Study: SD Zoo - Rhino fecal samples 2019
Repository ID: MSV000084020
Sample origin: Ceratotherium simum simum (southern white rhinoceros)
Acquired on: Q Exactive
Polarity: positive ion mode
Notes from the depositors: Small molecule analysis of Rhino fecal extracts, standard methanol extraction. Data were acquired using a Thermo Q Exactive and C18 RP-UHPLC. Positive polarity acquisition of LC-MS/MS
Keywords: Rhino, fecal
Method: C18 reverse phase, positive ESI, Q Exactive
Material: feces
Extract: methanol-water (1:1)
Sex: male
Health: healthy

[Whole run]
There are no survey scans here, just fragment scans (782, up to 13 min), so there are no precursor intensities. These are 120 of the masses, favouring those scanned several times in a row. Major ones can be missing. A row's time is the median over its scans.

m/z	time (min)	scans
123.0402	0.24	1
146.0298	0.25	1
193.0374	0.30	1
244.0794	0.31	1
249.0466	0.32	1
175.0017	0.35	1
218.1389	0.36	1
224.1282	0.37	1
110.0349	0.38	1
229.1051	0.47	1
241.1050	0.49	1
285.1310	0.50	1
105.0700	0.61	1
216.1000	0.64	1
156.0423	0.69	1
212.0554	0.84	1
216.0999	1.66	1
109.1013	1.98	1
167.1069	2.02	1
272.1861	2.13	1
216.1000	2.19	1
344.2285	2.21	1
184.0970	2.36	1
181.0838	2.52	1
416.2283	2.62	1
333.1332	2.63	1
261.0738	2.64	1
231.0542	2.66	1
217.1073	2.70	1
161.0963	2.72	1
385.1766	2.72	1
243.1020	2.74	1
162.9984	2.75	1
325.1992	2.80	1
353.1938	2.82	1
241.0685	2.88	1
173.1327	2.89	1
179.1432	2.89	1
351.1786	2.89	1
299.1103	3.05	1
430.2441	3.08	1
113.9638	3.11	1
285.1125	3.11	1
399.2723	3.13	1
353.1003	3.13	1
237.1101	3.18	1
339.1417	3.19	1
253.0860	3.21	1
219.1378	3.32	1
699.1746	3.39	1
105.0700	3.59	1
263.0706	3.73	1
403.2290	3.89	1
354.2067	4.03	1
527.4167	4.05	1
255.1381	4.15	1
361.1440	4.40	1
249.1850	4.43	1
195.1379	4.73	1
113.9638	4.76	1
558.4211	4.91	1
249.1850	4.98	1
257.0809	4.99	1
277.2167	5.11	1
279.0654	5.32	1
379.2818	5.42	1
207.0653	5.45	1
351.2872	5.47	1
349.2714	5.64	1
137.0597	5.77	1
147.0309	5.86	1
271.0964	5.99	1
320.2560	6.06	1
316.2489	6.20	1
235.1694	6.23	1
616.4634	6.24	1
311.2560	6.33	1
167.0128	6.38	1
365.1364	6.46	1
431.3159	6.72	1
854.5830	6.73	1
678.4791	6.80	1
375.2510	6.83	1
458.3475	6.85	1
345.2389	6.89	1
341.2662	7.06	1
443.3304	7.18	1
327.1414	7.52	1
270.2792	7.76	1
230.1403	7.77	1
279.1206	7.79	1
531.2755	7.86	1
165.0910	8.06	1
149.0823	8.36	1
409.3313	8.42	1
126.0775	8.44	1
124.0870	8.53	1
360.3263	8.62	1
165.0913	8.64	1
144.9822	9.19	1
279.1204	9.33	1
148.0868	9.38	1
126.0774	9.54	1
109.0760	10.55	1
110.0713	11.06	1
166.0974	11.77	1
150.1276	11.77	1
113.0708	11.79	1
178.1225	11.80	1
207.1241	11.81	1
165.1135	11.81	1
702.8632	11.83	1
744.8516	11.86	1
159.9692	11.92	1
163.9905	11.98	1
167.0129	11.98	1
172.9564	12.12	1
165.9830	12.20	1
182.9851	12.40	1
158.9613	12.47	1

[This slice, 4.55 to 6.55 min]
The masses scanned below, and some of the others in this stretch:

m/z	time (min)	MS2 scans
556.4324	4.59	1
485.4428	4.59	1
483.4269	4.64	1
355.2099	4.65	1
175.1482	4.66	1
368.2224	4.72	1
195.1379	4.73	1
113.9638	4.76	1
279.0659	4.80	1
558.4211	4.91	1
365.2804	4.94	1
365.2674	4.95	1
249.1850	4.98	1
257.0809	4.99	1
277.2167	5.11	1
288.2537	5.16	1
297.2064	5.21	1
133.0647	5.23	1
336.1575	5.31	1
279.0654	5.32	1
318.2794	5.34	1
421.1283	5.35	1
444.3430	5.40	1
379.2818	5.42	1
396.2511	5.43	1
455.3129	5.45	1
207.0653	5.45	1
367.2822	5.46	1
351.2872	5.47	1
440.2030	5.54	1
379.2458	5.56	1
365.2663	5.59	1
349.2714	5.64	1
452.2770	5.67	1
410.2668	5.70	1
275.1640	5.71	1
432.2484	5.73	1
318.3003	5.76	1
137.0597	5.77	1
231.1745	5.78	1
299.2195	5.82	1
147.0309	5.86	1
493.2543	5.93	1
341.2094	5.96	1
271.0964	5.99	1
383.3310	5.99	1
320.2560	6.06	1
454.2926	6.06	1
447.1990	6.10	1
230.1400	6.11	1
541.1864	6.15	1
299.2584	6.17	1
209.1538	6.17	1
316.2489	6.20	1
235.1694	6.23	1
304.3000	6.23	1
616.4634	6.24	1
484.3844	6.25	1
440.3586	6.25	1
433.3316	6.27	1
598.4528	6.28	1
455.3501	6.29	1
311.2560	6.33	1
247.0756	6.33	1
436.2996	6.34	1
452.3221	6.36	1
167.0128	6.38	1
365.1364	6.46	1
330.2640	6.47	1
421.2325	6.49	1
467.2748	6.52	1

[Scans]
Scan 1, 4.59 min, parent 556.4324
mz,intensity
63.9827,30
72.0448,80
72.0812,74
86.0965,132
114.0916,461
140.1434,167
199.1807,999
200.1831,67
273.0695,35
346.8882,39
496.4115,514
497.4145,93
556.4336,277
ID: Precursor loses C2H4O2 to 496.4115. By mass alone: 140.1434 C9H18N+, 114.0916 C6H12NO+, 86.0965 C5H12N+, 72.0812 C4H10N+, 72.0448 C3H6NO+. Tentative formulas, best first: C30H58N3O6+ 0.39. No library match.

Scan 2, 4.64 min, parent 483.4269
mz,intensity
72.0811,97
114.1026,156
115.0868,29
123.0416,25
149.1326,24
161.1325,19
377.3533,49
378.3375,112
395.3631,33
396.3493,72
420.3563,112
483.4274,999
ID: Likely formula C27H54N4O3 ([M+H]+, ion C27H55N4O3+).
Possible structures for C27H54N4O3 [M+H]+ (probability):
- N=C(N)NCCCCNC(=O)CCCCCCCCCCCCCCCCCCCCC(=O)O (in silico): 0.13
- CN(C)C(=N)NCCCCNC(=O)CCCCCCCCCCCCCCCCCCC(=O)O (in silico): 0.08
- not listed: 0.79
Assigned peaks:
- 483.4274: C27H55N4O3+ (precursor)
- 396.3493: C27H44N2+•
- 395.3631: C24H47N2O2+ (loss of C3H8N2O)
- 378.3375: C24H44NO2+
- 377.3533: C24H45N2O+
- 161.1325: C12H17+
- 149.1326: C11H17+
- 115.0868: C5H11N2O+
- 114.1026: C5H12N3+
- 72.0811: C4H10N+

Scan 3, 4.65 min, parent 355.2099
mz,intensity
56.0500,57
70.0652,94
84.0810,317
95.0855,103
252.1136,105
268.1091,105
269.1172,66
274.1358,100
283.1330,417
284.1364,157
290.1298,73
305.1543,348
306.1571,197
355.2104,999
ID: The ion is C22H28NO3+. The selected precursor is its M+1 isotope peak.

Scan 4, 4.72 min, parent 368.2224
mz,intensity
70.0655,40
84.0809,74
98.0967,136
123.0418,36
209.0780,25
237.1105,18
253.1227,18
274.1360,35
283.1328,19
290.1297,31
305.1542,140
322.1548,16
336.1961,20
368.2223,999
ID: Tentative composition C23H30NO3+.
Assigned peaks:
- 368.2223: C23H30NO3+ (precursor)
- 336.1961: C22H26NO2+ (loss of CH4O)
- 305.1542: C21H21O2+
- 290.1297: C20H18O2+•
- 283.1328: C18H19O3+ (loss of C5H11N)
- 274.1360: C20H18O+•
- 253.1227: C17H17O2+
- 98.0967: C6H12N+
- 84.0809: C5H10N+
- 70.0655: C4H8N+

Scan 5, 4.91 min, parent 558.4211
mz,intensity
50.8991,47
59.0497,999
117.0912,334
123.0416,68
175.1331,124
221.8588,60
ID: Best structure, with high confidence: PPG (9), CC(O)COC(C)COC(C)COC(C)COC(C)COC(C)COC(C)COC(C)COC(C)CO (C27H56O10, [M+NH4]+).
Possible structures for C27H56O10 [M+NH4]+ (probability):
- PPG (9), CC(O)COC(C)COC(C)COC(C)COC(C)COC(C)COC(C)COC(C)COC(C)CO: 0.96
- not listed: 0.04
Assigned peaks:
- 175.1331: C9H19O3+
- 117.0912: C6H13O2+
- 59.0497: C3H7O+

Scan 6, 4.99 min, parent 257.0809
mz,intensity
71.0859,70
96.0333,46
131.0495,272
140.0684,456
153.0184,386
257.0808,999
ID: The ion is C15H13O4+.
Assigned peaks:
- 257.0808: C15H13O4+ (precursor)
- 153.0184: C7H5O4+
- 131.0495: C9H7O+

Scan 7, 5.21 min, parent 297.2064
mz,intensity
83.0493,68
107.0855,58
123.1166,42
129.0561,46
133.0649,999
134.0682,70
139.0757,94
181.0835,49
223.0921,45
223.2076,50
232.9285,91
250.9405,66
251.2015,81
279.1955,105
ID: Tentative composition C17H29O4+.
Assigned peaks:
- 279.1955: C17H27O3+ (loss of H2O)
- 251.2015: C16H27O2+ (loss of CH2O2)
- 139.0757: C8H11O2+
- 133.0649: C9H9O+
- 123.1166: C9H15+
- 107.0855: C8H11+
- 83.0493: C5H7O+

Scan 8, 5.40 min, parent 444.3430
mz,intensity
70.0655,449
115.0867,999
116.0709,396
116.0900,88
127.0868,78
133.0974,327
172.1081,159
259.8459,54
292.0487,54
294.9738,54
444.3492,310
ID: Likely formula C23H45N3O5 ([M+H]+, ion C23H46N3O5+).
Possible structures for C23H45N3O5 [M+H]+ (probability):
- CCCCCCCCCCCCCC(O)CC(=O)NCC(=O)NC(CCCN)C(=O)O (in silico): 0.21
- not listed: 0.79
Assigned peaks:
- 172.1081: C7H14N3O2+
- 133.0974: C5H13N2O2+
- 127.0868: C6H11N2O+
- 116.0709: C5H10NO2+
- 115.0867: C5H11N2O+
- 70.0655: C4H8N+

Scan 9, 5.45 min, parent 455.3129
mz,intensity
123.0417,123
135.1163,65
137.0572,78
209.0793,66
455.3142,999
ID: Tentative composition C27H44NaO4+.
Assigned peaks:
- 455.3142: C27H44NaO4+ (precursor)
- 209.0793: C9H14NaO4+
- 137.0572: C6H10NaO2+
- 135.1163: C10H15+
- 123.0417: C5H8NaO2+

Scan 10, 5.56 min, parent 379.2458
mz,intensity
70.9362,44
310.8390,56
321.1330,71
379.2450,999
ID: The ion is C20H36NaO5+. Another ion of the same compound would help confirm this.

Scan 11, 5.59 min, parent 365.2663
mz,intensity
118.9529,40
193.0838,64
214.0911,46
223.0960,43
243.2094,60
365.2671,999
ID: Tentative composition C20H38NaO4+.

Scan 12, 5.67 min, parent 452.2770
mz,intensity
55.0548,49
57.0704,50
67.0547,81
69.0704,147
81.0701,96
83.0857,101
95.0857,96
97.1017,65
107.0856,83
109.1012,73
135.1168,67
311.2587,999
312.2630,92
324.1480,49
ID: LPE 16:1, C21H42NO7P, [M+H]+; lysophosphatidylethanolamine by its class-specific fragments.
Assigned peaks:
- 311.2587: C19H35O3+
- 135.1168: C10H15+
- 109.1012: C8H13+
- 107.0856: C8H11+
- 97.1017: C7H13+
- 95.0857: C7H11+
- 83.0857: C6H11+
- 81.0701: C6H9+
- 69.0704: C5H9+
- 67.0547: C5H7+
- 57.0704: C4H9+
- 55.0548: C4H7+

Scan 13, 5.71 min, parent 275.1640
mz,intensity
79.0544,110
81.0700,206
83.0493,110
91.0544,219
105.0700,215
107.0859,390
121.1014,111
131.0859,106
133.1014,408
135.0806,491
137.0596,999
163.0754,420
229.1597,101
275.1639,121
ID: The ion is C17H23O3+.
Assigned peaks:
- 275.1639: C17H23O3+ (precursor)
- 229.1597: C16H21O+ (loss of CH2O2)
- 163.0754: C10H11O2+
- 137.0596: C8H9O2+
- 135.0806: C9H11O+
- 133.1014: C10H13+
- 131.0859: C10H11+
- 121.1014: C9H13+
- 107.0859: C8H11+
- 105.0700: C8H9+
- 91.0544: C7H7+
- 83.0493: C5H7O+
- 81.0700: C6H9+
- 79.0544: C6H7+

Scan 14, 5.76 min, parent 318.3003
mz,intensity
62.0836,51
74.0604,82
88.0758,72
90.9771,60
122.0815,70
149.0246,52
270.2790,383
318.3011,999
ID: The ion is C18H40NO3+.
Possible structures for C18H39NO3 [M+H]+ (probability):
- N,N-bis(2-hydroxyethyl)tetradecan-1-amine oxide, CCCCCCCCCCCCCC[N+]([O-])(CCO)CCO: 0.27
- not listed: 0.73
Assigned peaks:
- 318.3011: C18H40NO3+ (precursor)
- 270.2790: C17H36NO+ (loss of CH4O2)
- 122.0815: C4H12NO3+
- 88.0758: C4H10NO+
- 74.0604: C3H8NO+

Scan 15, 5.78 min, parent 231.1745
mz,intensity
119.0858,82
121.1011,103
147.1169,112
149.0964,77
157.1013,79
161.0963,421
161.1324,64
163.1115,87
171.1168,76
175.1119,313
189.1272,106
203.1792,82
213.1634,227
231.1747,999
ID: The ion is C16H23O+. Possibly formed in the source.
Assigned peaks:
- 231.1747: C16H23O+ (precursor)
- 213.1634: C16H21+ (loss of H2O)
- 203.1792: C15H23+ (loss of CO)
- 189.1272: C13H17O+ (loss of C3H6)
- 175.1119: C12H15O+ (loss of C4H8)
- 171.1168: C13H15+ (loss of C3H8O)
- 163.1115: C11H15O+ (loss of C5H8)
- 161.1324: C12H17+ (loss of C4H6O)
- 161.0963: C11H13O+ (loss of C5H10)
- 157.1013: C12H13+ (loss of C4H10O)
- 149.0964: C10H13O+ (loss of C6H10)
- 147.1169: C11H15+ (loss of C5H8O)
- 121.1011: C9H13+
- 119.0858: C9H11+

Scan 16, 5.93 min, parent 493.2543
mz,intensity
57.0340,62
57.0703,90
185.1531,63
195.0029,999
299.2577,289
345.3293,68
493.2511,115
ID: Likely the lipid LPG 15:0 (C21H43O9P, [M+Na]+).
Assigned peaks:
- 493.2511: C21H43NaO9P+ (precursor)
- 299.2577: C18H35O3+
- 195.0029: C3H9NaO6P+
- 185.1531: C11H21O2+
- 57.0703: C4H9+
- 57.0340: C3H5O+

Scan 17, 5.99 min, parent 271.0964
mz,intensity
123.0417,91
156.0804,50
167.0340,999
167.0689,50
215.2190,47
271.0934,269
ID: [M+H]+ of C16H14O4; a weak lead is 5-hydroxy-7-methoxy-2-phenyl-2,3-dihydrochromen-4-one, COc1cc(O)c2c(c1)OC(c1ccccc1)CC2=O or something close to it.
Possible structures for C16H14O4 [M+H]+ (probability):
- 5-hydroxy-7-methoxy-2-phenyl-2,3-dihydrochromen-4-one, COc1cc(O)c2c(c1)OC(c1ccccc1)CC2=O: 0.27
- Alpinetin, COc1cc(O)cc2c1C(=O)CC(c1ccccc1)O2: 0.03
- 6-hydroxy-8-methoxy-2-phenyl-2,3-dihydrochromen-4-one, COc1cc(O)cc2c1OC(c1ccccc1)CC2=O: 0.03
- not listed: 0.67
Assigned peaks:
- 167.0340: C8H7O4+

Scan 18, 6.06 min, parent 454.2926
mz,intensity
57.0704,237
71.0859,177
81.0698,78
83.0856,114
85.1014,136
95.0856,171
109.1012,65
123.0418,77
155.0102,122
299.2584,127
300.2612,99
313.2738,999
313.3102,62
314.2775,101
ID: Level 3: LPE 16:0 | C21H44NO7P | [M+H]+.
Assigned peaks:
- 313.3102: C20H41O2+
- 313.2738: C19H37O3+
- 299.2584: C18H35O3+
- 155.0102: C3H8O5P+
- 109.1012: C8H13+
- 95.0856: C7H11+
- 85.1014: C6H13+
- 83.0856: C6H11+
- 81.0698: C6H9+
- 71.0859: C5H11+
- 57.0704: C4H9+

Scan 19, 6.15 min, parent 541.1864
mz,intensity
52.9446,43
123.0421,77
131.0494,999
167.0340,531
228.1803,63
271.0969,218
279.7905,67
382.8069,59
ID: The ion is C32H29O8+.
Possible structures for C16H14O4 [2M+H]+ (probability):
- 5-hydroxy-7-methoxy-2-phenyl-2,3-dihydrochromen-4-one, COc1cc(O)c2c(c1)OC(c1ccccc1)CC2=O: 0.16
- Alpinetin, COc1cc(O)cc2c1C(=O)CC(c1ccccc1)O2: 0.13
- 1-(2,4-dihydroxy-5-methoxyphenyl)-3-phenylprop-2-en-1-one, COc1cc(C(=O)C=Cc2ccccc2)c(O)cc1O: 0.04
- not listed: 0.67
Assigned peaks:
- 271.0969: C16H15O4+
- 167.0340: C8H7O4+
- 131.0494: C9H7O+

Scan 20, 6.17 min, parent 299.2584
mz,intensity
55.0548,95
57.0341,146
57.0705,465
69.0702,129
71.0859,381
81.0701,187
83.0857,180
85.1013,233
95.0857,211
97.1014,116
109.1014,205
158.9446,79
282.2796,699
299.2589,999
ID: The ion is C18H35O3+.
Assigned peaks:
- 299.2589: C18H35O3+ (precursor)
- 109.1014: C8H13+
- 97.1014: C7H13+
- 95.0857: C7H11+
- 85.1013: C6H13+
- 83.0857: C6H11+
- 81.0701: C6H9+
- 71.0859: C5H11+
- 69.0702: C5H9+
- 57.0705: C4H9+
- 57.0341: C3H5O+
- 55.0548: C4H7+

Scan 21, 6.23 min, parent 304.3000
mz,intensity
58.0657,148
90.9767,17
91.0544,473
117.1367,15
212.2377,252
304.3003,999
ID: The ion is C21H38N+.
Assigned peaks:
- 304.3003: C21H38N+ (precursor)
- 212.2377: C14H30N+ (loss of C7H8)
- 91.0544: C7H7+
- 58.0657: C3H8N+

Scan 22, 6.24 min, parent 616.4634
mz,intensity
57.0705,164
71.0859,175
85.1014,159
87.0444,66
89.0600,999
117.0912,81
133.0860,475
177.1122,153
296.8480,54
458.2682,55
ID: Likely formula C30H62O11 ([M+NH4]+, ion C30H66NO11+). Class: Organooxygen compounds.
Possible structures for C30H62O11 [M+NH4]+ (probability):
- CCCCCCCCCCOCCOCCOCCOCCOCCOCCOCCOCCOCCOCCO: 0.46
- not listed: 0.54
Assigned peaks:
- 177.1122: C8H17O4+
- 133.0860: C6H13O3+
- 117.0912: C6H13O2+
- 89.0600: C4H9O2+
- 87.0444: C4H7O2+
- 85.1014: C6H13+
- 71.0859: C5H11+
- 57.0705: C4H9+

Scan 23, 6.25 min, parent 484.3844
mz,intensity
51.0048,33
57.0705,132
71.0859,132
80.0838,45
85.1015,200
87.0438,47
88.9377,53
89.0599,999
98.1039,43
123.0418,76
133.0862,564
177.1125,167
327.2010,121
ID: [M+NH4]+ of C24H50O8; a weak lead is CCCCCCCCCCOCCOCCOCCOCCOCCOCCOCCO or something close to it.
Assigned peaks:
- 327.2010: C14H31O8+
- 177.1125: C8H17O4+
- 133.0862: C6H13O3+
- 89.0599: C4H9O2+
- 87.0438: C4H7O2+
- 85.1015: C6H13+
- 71.0859: C5H11+
- 57.0705: C4H9+

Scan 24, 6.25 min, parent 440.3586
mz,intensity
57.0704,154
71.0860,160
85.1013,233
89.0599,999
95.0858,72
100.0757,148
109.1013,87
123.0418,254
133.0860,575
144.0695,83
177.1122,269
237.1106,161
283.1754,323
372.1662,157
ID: Likely formula C22H46O7 ([M+NH4]+, ion C22H50NO7+).
Possible structures for C22H46O7 [M+NH4]+ (probability):
- CCCCCCCCCCOCCOCCOCCOCCOCCOCCO: 0.39
- CCCCCCCC(C)COCCOCCOCCOCCOCCOCCO: 0.05
- not listed: 0.56
Assigned peaks:
- 283.1754: C12H27O7+
- 177.1122: C8H17O4+
- 133.0860: C6H13O3+
- 109.1013: C8H13+
- 95.0858: C7H11+
- 89.0599: C4H9O2+
- 85.1013: C6H13+
- 71.0860: C5H11+
- 57.0704: C4H9+

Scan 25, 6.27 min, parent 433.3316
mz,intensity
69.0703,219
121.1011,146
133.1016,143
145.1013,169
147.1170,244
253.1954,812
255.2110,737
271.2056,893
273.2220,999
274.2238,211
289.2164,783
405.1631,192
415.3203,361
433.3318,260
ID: The ion is C27H45O4+.
Assigned peaks:
- 433.3318: C27H45O4+ (precursor)
- 415.3203: C27H43O3+ (loss of H2O)
- 289.2164: C19H29O2+
- 273.2220: C19H29O+
- 271.2056: C19H27O+
- 255.2110: C19H27+
- 147.1170: C11H15+
- 145.1013: C11H13+
- 133.1016: C10H13+
- 121.1011: C9H13+
- 69.0703: C5H9+

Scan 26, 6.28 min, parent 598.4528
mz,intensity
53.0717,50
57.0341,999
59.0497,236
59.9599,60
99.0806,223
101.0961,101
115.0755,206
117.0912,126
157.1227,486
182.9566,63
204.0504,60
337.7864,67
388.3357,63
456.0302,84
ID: Likely formula C30H60O10 ([M+NH4]+, ion C30H64NO10+).
Possible structures for C30H60O10 [M+NH4]+ (probability):
- C=CCOCC(C)OCC(C)OCC(C)OCC(C)OCC(C)OCC(C)OCC(C)OCC(C)OCC(C)O (in silico): 0.18
- C=CCOC(C)COC(C)COC(C)COC(C)COC(C)COC(C)COC(C)COC(C)COC(C)CO (in silico): 0.05
- not listed: 0.77
Assigned peaks:
- 204.0504: C7H10NO6+
- 157.1227: C9H17O2+
- 117.0912: C6H13O2+
- 115.0755: C6H11O2+
- 101.0961: C6H13O+
- 99.0806: C6H11O+
- 59.0497: C3H7O+
- 57.0341: C3H5O+

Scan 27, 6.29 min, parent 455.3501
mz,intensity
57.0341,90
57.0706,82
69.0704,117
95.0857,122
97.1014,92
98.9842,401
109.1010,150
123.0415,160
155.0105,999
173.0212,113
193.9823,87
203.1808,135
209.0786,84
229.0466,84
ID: By mass alone: 109.1010 C8H13+, 97.1014 C7H13+, 95.0857 C7H11+, 69.0704 C5H9+. No formula scored well. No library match.

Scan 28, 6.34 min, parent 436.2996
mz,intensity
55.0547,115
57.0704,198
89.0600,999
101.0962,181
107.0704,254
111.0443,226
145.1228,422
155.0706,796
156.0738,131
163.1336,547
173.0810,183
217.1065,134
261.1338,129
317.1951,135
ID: [M+H]+ of C22H42O8; a weak lead is Bis[2-(2-butoxyethoxy)ethyl] hexandioate, CCCCOCCOCCOC(=O)CCCCC(=O)OCCOCCOCCCC or something close to it. The selected precursor is its M+1 isotope peak.

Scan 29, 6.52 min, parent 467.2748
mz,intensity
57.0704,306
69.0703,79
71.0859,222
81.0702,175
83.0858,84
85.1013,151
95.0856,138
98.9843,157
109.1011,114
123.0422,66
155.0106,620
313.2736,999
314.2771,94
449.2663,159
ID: Tentative composition C22H44O8P+.
Assigned peaks:
- 449.2663: C22H42O7P+ (loss of H2O)
- 313.2736: C19H37O3+
- 155.0106: C3H8O5P+
- 109.1011: C8H13+
- 98.9843: H4O4P+
- 95.0856: C7H11+
- 85.1013: C6H13+
- 83.0858: C6H11+
- 81.0702: C6H9+
- 71.0859: C5H11+
- 69.0703: C5H9+
- 57.0704: C4H9+

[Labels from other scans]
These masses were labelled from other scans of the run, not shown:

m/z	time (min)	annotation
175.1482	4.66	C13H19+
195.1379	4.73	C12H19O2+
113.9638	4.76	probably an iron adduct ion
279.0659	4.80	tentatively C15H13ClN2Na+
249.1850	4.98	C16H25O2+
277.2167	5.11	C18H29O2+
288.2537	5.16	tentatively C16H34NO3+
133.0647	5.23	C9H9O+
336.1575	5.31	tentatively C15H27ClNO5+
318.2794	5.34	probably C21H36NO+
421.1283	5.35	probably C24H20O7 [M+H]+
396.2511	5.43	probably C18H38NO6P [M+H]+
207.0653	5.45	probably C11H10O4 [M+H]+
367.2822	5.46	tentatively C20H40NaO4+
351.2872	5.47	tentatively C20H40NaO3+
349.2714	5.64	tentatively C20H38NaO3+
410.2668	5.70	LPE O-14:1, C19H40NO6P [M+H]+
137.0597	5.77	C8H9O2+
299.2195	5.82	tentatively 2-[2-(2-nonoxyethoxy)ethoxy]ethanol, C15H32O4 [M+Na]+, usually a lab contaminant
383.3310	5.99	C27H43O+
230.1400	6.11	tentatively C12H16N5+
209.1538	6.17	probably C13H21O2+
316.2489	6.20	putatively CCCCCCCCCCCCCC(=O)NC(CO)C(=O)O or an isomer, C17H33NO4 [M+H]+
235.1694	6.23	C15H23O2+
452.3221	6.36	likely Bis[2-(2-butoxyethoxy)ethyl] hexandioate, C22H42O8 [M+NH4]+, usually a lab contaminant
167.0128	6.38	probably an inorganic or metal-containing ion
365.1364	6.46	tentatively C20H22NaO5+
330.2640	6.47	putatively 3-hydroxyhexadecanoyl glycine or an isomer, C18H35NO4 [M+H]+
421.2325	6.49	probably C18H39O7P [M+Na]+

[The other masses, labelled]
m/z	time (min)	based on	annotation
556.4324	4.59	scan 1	not assigned
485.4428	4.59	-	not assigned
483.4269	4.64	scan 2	probably C27H54N4O3 [M+H]+
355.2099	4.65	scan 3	perhaps an isotope peak of C22H28NO3+
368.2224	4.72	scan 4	tentatively C23H30NO3+
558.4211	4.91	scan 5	PPG (9), C27H56O10 [M+NH4]+, usually a lab contaminant
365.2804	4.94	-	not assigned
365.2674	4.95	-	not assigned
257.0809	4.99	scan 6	C15H13O4+
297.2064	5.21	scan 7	tentatively C17H29O4+
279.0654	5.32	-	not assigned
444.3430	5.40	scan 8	probably C23H45N3O5 [M+H]+
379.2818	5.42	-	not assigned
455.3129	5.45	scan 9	tentatively C27H44NaO4+
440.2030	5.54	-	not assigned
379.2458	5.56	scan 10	probably C20H36NaO5+
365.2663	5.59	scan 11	tentatively C20H38NaO4+
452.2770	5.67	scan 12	LPE 16:1, C21H42NO7P [M+H]+
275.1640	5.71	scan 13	C17H23O3+
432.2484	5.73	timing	probably [M+Na]+ of the molecule that gives 410.2668 (LPE O-14:1)
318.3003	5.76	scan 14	C18H40NO3+
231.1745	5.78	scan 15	C16H23O+
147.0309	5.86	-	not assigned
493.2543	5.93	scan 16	likely LPG 15:0, C21H43O9P [M+Na]+
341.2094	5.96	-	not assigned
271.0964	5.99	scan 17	tentatively 5-hydroxy-7-methoxy-2-phenyl-2,3-dihydrochromen-4-one or an isomer, C16H14O4 [M+H]+
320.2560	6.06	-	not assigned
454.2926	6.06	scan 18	LPE 16:0, C21H44NO7P [M+H]+
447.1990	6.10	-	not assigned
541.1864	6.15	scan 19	C32H29O8+
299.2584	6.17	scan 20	C18H35O3+
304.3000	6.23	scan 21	C21H38N+
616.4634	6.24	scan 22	probably C30H62O11 [M+NH4]+
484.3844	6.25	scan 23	tentatively CCCCCCCCCCOCCOCCOCCOCCOCCOCCOCCO or an isomer, C24H50O8 [M+NH4]+, usually a lab contaminant
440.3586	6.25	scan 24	probably C22H46O7 [M+NH4]+
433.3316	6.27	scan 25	C27H45O4+
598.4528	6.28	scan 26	probably C30H60O10 [M+NH4]+
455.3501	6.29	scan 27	not assigned
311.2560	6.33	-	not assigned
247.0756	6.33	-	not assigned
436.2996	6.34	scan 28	perhaps an isotope peak of C22H43O8+
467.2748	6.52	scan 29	tentatively C22H44O8P+

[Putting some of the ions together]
- At 5.70 min, 2 masses probably come from one molecule, LPE O-14:1 (C19H40NO6P): 410.2668 [M+H]+ and 432.2484 [M+Na]+.